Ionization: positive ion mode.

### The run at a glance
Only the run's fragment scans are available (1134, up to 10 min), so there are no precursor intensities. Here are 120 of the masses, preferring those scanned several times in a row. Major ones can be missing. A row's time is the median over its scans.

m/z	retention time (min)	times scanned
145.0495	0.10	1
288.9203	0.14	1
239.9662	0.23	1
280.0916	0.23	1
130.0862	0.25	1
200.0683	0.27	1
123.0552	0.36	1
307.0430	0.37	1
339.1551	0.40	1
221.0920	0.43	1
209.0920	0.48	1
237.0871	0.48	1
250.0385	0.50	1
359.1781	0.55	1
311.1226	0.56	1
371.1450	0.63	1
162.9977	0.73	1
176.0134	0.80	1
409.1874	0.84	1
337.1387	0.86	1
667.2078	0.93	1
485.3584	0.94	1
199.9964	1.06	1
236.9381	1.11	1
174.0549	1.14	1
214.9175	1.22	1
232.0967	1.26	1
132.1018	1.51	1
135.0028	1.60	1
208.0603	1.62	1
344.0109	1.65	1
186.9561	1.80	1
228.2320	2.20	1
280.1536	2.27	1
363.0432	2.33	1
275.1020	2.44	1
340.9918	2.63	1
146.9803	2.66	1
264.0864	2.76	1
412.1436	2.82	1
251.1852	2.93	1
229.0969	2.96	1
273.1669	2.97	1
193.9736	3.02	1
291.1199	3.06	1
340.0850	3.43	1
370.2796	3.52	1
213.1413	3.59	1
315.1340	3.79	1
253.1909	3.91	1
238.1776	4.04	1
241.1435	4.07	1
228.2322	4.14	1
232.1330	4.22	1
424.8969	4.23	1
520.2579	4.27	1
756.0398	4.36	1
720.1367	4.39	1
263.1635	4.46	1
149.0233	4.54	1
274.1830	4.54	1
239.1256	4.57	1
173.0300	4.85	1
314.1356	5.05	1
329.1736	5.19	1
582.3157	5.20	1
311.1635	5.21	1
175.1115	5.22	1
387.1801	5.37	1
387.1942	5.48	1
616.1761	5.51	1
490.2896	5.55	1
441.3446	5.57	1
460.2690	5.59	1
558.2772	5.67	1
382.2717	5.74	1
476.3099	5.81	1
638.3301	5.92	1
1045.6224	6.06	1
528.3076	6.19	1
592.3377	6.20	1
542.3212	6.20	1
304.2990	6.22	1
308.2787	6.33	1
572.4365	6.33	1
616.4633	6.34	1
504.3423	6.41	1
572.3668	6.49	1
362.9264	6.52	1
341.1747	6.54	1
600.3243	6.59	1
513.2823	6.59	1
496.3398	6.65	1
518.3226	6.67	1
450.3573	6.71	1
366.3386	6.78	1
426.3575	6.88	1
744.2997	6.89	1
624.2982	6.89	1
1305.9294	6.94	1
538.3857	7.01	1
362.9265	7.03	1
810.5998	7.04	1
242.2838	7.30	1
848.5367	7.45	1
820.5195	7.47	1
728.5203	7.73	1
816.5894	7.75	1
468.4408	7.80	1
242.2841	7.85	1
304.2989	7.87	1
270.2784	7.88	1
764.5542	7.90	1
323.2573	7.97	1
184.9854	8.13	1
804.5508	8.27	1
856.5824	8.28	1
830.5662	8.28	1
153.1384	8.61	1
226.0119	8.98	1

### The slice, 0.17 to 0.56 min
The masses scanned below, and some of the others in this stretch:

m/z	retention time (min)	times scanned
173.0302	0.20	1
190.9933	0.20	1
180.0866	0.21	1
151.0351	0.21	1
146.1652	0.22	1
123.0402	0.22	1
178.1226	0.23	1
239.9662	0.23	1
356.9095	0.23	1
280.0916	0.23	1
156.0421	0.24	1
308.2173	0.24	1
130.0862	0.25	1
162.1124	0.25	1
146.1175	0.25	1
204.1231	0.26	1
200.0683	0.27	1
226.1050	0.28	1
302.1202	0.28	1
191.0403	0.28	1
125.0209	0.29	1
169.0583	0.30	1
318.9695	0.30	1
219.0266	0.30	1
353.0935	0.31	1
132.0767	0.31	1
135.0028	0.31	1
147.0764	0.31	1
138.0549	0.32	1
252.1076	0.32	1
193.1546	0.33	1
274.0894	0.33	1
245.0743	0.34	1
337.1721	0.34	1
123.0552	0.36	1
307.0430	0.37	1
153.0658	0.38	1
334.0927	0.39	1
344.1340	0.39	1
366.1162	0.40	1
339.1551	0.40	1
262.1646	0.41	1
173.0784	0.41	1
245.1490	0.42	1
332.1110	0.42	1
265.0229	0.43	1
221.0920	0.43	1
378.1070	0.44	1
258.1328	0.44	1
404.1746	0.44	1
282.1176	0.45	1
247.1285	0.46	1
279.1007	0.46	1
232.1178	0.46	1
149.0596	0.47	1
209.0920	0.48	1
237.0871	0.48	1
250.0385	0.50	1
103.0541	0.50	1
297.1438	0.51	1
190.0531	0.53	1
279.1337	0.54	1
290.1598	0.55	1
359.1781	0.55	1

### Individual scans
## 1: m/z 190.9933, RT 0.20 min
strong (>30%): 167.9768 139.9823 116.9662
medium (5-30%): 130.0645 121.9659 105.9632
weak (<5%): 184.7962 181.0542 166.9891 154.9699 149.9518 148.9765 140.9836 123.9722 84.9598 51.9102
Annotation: Likely inorganic or metal-containing ion.

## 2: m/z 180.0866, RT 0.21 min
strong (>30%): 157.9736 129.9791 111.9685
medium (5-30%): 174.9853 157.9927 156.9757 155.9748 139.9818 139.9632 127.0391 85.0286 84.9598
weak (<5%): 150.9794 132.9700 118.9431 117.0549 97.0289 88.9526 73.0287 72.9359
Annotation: Ion formula probably C6H14NO5+. Some main peaks are unassigned, so the spectrum may be mixed.

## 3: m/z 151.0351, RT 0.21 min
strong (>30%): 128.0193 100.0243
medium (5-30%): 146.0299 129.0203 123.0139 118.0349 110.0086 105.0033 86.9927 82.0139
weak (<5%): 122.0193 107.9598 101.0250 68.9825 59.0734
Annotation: Probably not a sample metabolite as such: magnesium adduct ion, MgC5H7N2O2+.

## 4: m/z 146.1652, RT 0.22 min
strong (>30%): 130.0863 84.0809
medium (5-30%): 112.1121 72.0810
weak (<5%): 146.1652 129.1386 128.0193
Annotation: spermidine, NCCCCNCCCN; C7H19N3, [M+H]+. No standard was run. Some main peaks are unassigned, so the spectrum may be mixed.

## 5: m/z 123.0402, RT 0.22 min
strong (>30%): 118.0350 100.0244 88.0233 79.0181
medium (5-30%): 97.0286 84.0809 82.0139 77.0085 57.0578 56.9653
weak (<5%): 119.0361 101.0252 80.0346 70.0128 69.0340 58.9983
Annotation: Probably not a sample metabolite as such: magnesium adduct ion, MgC4H7N2O+. This scan alone may not settle the call.

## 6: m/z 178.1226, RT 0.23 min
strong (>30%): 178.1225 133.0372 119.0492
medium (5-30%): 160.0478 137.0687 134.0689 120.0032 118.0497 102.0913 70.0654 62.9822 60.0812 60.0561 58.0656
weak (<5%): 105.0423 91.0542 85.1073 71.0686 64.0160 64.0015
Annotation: Ion formula probably C11H16NO+. This scan alone may not settle the call.

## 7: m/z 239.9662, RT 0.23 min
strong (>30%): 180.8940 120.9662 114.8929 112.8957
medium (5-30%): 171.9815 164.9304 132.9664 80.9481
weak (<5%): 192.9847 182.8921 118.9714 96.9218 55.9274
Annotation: Likely inorganic or metal-containing ion.

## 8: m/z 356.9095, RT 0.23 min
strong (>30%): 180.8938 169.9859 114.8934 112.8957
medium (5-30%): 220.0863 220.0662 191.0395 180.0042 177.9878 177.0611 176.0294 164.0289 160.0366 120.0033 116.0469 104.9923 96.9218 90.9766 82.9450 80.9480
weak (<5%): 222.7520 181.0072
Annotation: Likely inorganic or metal-containing ion.

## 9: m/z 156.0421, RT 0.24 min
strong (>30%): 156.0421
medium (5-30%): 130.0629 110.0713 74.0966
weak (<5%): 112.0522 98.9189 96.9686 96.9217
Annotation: Likely inorganic or metal-containing ion. This scan alone may not settle the call.

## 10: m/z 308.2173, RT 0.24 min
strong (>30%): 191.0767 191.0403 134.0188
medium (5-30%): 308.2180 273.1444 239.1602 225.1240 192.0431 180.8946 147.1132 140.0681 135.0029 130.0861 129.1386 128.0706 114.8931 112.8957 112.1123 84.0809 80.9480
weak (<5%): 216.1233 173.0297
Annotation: The ion is C13H30N3O5+. This scan alone may not settle the call. Some main peaks are unassigned, so the spectrum may be mixed.

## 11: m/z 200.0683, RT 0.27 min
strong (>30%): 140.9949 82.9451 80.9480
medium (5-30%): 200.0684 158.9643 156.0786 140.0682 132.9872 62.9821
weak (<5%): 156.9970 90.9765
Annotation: The ion is C7H15KNO3+. This ion alone may not settle the call. Some main peaks are unassigned, so the spectrum may be mixed.

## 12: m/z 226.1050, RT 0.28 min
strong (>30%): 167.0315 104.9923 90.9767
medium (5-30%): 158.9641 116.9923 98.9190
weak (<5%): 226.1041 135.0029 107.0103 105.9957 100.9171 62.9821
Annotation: Ion formula probably C9H17NNaO4+. Some main peaks are unassigned, so the spectrum may be mixed.

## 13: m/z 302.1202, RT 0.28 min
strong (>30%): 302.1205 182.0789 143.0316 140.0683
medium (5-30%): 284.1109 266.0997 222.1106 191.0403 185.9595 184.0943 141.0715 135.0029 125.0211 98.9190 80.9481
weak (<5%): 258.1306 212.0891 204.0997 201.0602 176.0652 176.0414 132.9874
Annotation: Ion formula probably C11H21NNaO7+.
Fragment ions: 125.0211: C4H6NaO3+ | 140.0683: C5H11NNaO2+ | 143.0316: C4H8NaO4+ | 182.0789: C7H13NNaO3+ | 184.0943: C7H15NNaO3+ | 212.0891: C8H15NNaO4+ loss of C3H6O3 | 222.1106: C10H17NNaO3+ loss of CH4O4 | 258.1306: C10H21NNaO5+ loss of CO2 | 284.1109: C11H19NNaO6+ loss of H2O | 302.1205: C11H21NNaO7+ precursor

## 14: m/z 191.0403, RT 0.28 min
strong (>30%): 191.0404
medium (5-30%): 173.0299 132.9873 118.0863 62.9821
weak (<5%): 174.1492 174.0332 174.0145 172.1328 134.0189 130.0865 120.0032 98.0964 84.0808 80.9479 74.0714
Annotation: Losses from the precursor: H2O to 173.0299. Formula: undetermined. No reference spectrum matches.

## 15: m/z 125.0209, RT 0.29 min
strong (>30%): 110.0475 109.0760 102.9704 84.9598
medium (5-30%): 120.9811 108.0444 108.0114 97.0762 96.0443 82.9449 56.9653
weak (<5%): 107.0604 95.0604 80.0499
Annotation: Ion formula probably C4H6NaO3+. This ion alone may not settle the call. Some main peaks are unassigned, so the spectrum may be mixed.

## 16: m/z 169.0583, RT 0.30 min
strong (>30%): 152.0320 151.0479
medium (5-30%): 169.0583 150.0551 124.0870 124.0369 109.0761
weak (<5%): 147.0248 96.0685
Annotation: Likely Glutamine, NC(=O)CCC(N)C(=O)O (C5H10N2O3, [M+Na]+). Likely class: Carboxylic acids and derivatives.
Fragment ions: 124.0369: C4H7NNaO2+ loss of CH3NO | 151.0479: C5H8N2NaO2+ loss of H2O | 152.0320: C5H7NNaO3+ loss of NH3 | 169.0583: C5H10N2NaO3+ precursor
Possible structures for C5H10N2O3 [M+Na]+ (probability): Glutamine, NC(=O)CCC(N)C(=O)O, p=82% | none of these, p=18%

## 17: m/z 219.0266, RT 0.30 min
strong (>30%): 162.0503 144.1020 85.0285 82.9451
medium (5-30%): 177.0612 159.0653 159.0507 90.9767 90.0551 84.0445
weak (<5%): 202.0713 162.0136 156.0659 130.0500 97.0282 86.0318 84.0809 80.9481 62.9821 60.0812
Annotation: Ion formula probably C6H12KO6+. This ion alone may not settle the call. Some main peaks are unassigned, so the spectrum may be mixed.

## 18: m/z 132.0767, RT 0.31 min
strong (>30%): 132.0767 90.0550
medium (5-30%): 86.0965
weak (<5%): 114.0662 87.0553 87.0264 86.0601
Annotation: Likely Creatine, CN(CC(=O)O)C(=N)N (C4H9N3O2, [M+H]+).
Fragment ions: 90.0550: C3H8NO2+ loss of CH2N2 | 132.0767: C4H10N3O2+ precursor
Possible structures for C4H9N3O2 [M+H]+ (probability): Creatine, CN(CC(=O)O)C(=N)N, p=89% | none of these, p=11%

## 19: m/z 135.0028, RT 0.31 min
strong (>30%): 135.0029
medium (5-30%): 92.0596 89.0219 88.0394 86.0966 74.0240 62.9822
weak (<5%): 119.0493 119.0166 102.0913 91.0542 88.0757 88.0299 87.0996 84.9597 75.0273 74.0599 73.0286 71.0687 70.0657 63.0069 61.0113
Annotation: Formula: undetermined. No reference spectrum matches.

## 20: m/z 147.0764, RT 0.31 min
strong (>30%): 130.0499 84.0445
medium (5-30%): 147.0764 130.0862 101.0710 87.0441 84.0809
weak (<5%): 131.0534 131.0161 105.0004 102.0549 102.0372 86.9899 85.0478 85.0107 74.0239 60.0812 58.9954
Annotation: Appears at about the same time as scan 16, and together they fit one molecule, C5H10N2O3, as [M+Na]+ there and [M+H]+ here. [M+H]+ of Glutamine (C5H10N2O3); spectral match. NC(=O)CCC(N)C(=O)O.
Fragment ions: 84.0445: C4H6NO+ loss of CH5NO2 | 101.0710: C4H9N2O+ loss of CH2O2 | 102.0549: C4H8NO2+ loss of CH3NO | 130.0499: C5H8NO3+ loss of NH3 | 147.0764: C5H11N2O3+ precursor

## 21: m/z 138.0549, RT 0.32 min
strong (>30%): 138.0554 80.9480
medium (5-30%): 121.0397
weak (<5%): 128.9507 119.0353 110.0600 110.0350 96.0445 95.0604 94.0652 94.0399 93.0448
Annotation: Ion formula probably C7H8NO2+.

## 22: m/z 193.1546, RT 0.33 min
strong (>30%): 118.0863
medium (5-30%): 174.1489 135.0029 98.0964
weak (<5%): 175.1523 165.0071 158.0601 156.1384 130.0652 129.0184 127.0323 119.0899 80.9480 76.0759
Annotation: Ion formula probably C8H21N2O3+. This ion alone may not settle the call.
Fragment ions: 76.0759: C3H10NO+ | 98.0964: C6H12N+ | 118.0863: C5H12NO2+ loss of C3H9NO

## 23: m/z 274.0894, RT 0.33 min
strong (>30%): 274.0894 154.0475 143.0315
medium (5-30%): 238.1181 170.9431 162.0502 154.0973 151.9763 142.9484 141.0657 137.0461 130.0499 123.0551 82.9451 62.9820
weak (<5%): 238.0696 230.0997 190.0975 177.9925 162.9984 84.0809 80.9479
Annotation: [M+Na]+ of C9H17NO7; best candidate, uncertain: CC(NC(C=O)C(O)C(O)C(O)CO)C(=O)O. This scan alone may not settle the call.
Fragment ions: 130.0499: C5H8NO3+ | 143.0315: C4H8NaO4+ | 154.0475: C5H9NNaO3+ | 230.0997: C8H17NNaO5+ loss of CO2 | 274.0894: C9H17NNaO7+ precursor
Possible structures for C9H17NO7 [M+Na]+ (probability): CC(NC(C=O)C(O)C(O)C(O)CO)C(=O)O, p=68% | CC(NC1C(O)OC(CO)C(O)C1O)C(=O)O (in silico), p=3% | none of these, p=29%

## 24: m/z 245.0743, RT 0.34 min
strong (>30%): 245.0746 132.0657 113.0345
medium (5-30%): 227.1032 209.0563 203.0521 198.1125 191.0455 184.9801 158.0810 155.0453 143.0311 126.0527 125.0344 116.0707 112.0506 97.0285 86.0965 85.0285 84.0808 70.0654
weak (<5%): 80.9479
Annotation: Fragments with one fitting formula: 132.0657 C5H10NO3+, 116.0707 C5H10NO2+, 112.0506 C4H6N3O+, 85.0285 C4H5O2+. Formula: undetermined. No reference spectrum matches.

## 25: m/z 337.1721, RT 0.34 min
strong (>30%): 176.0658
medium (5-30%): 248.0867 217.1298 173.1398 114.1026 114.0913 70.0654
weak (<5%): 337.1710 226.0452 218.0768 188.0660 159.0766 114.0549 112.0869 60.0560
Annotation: Ion formula probably C12H25N4O7+. This scan alone may not settle the call.
Fragment ions: 70.0654: C4H8N+ | 114.0913: C6H12NO+ | 114.1026: C5H12N3+ | 173.1398: C7H17N4O+ | 176.0658: C5H10N3O4+ | 217.1298: C8H17N4O3+ | 337.1710: C12H25N4O7+ precursor

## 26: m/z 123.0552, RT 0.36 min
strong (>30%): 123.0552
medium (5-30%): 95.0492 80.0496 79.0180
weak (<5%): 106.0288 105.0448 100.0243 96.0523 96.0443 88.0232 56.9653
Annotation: The ion is C6H7N2O+.

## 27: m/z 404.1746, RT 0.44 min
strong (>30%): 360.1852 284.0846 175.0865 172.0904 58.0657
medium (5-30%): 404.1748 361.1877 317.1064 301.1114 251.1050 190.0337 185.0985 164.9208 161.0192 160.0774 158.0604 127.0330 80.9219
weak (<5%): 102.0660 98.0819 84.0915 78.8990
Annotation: Losses from the precursor: CO2 to 360.1852. Fragments with one fitting formula: 58.0657 C3H8N+. Formula: undetermined. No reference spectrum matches.

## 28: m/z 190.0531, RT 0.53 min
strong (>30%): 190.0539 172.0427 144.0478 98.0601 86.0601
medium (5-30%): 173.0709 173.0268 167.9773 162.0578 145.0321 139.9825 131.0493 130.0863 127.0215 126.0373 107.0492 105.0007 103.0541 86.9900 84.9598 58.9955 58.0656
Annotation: [M+H-H2O]+ of C7H13NO4S; best candidate, uncertain: 4-[[(1R)-1-carboxy-2-sulfanylethyl]amino]butanoic acid, O=C(O)CCCNC(CS)C(=O)O.
Fragment ions: 58.0656: C3H8N+ | 58.9955: C2H3S+ | 86.0601: C4H8NO+ | 86.9900: C3H3OS+ | 98.0601: C5H8NO+ loss of C2H4O2S | 105.0007: C3H5O2S+ loss of C4H7NO | 107.0492: C7H7O+ | 126.0373: C6H8NS+ loss of CH2O2 + H2O | 127.0215: C6H7OS+ loss of CH5NO2 | 130.0863: C6H12NO2+ loss of COS | 144.0478: C6H10NOS+ loss of CH2O2 | 145.0321: C6H9O2S+ loss of CH3NO | 162.0578: C6H12NO2S+ loss of CO | 172.0427: C7H10NO2S+ loss of H2O | 173.0268: C7H9O3S+ loss of NH3 | 190.0539: C7H12NO3S+ precursor
Possible structures (probability): 4-[[(1R)-1-carboxy-2-sulfanylethyl]amino]butanoic acid, O=C(O)CCCNC(CS)C(=O)O as [M+H-H2O]+, p=54% | 2-propanoyl-1,3-thiazolidine-4-carboxylic acid, CCC(=O)C1NC(C(=O)O)CS1 as [M+H]+, p=5% | none of these, p=41%

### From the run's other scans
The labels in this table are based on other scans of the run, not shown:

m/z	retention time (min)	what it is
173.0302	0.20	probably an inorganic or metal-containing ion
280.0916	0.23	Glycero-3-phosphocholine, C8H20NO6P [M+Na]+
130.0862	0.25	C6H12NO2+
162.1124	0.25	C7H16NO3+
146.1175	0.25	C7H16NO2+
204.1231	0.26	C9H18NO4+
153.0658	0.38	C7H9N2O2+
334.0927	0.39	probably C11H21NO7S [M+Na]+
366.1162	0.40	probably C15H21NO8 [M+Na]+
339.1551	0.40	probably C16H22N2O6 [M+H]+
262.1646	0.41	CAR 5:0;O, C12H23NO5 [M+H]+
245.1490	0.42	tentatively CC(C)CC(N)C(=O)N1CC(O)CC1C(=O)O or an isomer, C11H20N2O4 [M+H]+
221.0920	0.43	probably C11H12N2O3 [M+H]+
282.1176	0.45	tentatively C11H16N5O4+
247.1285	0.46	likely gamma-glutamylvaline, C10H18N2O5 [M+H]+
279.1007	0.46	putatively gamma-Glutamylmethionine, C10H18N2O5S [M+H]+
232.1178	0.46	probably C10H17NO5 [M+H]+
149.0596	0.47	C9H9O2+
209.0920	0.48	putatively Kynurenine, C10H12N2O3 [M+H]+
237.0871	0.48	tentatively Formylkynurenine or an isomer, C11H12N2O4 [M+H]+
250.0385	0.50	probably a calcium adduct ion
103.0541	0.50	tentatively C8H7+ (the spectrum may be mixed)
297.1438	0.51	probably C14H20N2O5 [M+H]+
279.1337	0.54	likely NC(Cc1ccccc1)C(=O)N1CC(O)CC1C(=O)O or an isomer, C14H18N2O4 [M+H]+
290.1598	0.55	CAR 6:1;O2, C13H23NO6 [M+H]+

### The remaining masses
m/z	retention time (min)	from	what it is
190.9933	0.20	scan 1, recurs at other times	probably an inorganic or metal-containing ion (perhaps background, or a peak's tail)
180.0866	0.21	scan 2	tentatively C6H14NO5+ (the spectrum may be mixed)
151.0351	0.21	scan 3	probably a magnesium adduct ion
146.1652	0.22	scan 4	likely spermidine, C7H19N3 [M+H]+ (the spectrum may be mixed)
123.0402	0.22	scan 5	probably a magnesium adduct ion
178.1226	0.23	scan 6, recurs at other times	tentatively C11H16NO+ (perhaps background, or a peak's tail)
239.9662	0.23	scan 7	probably an inorganic or metal-containing ion
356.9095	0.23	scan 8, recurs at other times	probably an inorganic or metal-containing ion (perhaps background, or a peak's tail)
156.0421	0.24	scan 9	probably an inorganic or metal-containing ion
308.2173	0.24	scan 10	probably C13H30N3O5+ (the spectrum may be mixed)
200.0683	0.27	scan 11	probably C7H15KNO3+ (the spectrum may be mixed)
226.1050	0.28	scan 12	tentatively C9H17NNaO4+ (the spectrum may be mixed)
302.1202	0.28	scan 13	tentatively C11H21NNaO7+
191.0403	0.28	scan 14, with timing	probably [M+2Na-H]+ of the molecule that gives 147.0764 (putatively Glutamine)
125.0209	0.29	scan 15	tentatively C4H6NaO3+ (the spectrum may be mixed)
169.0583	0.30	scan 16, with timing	probably [M+Na]+ of the molecule that gives 147.0764 (putatively Glutamine)
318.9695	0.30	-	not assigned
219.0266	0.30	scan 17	tentatively C6H12KO6+ (the spectrum may be mixed)
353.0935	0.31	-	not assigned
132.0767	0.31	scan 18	likely Creatine, C4H9N3O2 [M+H]+
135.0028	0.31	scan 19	not assigned
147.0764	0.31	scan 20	putatively Glutamine, C5H10N2O3 [M+H]+
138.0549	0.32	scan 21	tentatively C7H8NO2+
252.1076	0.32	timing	probably [M+H]+ of the molecule that gives 274.0894 (tentatively CC(NC(C=O)C(O)C(O)C(O)CO)C(=O)O)
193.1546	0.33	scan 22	tentatively C8H21N2O3+
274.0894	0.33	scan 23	tentatively CC(NC(C=O)C(O)C(O)C(O)CO)C(=O)O, C9H17NO7 [M+Na]+
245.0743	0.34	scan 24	not assigned
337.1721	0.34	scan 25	tentatively C12H25N4O7+
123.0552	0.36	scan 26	probably C6H7N2O+
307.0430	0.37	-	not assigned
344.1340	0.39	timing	probably [M+H]+ of the molecule that gives 366.1162 (C15H21NO8)
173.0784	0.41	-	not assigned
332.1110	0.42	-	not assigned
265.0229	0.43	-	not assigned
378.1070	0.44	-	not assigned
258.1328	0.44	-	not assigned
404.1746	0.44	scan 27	not assigned
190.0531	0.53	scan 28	tentatively 4-[[(1R)-1-carboxy-2-sulfanylethyl]amino]butanoic acid, C7H13NO4S [M+H-H2O]+
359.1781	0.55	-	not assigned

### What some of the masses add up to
- At 0.31 min, 3 masses probably come from one molecule, putatively Glutamine (C5H10N2O3): 147.0764 [M+H]+, 169.0583 [M+Na]+ and 191.0403 [M+2Na-H]+.
- At 0.33 min, 2 masses probably come from one molecule, tentatively CC(NC(C=O)C(O)C(O)C(O)CO)C(=O)O (C9H17NO7): 274.0894 [M+Na]+ and 252.1076 [M+H]+.
- At 0.40 min, 2 masses probably come from one molecule, C15H21NO8: 366.1162 [M+Na]+ and 344.1340 [M+H]+.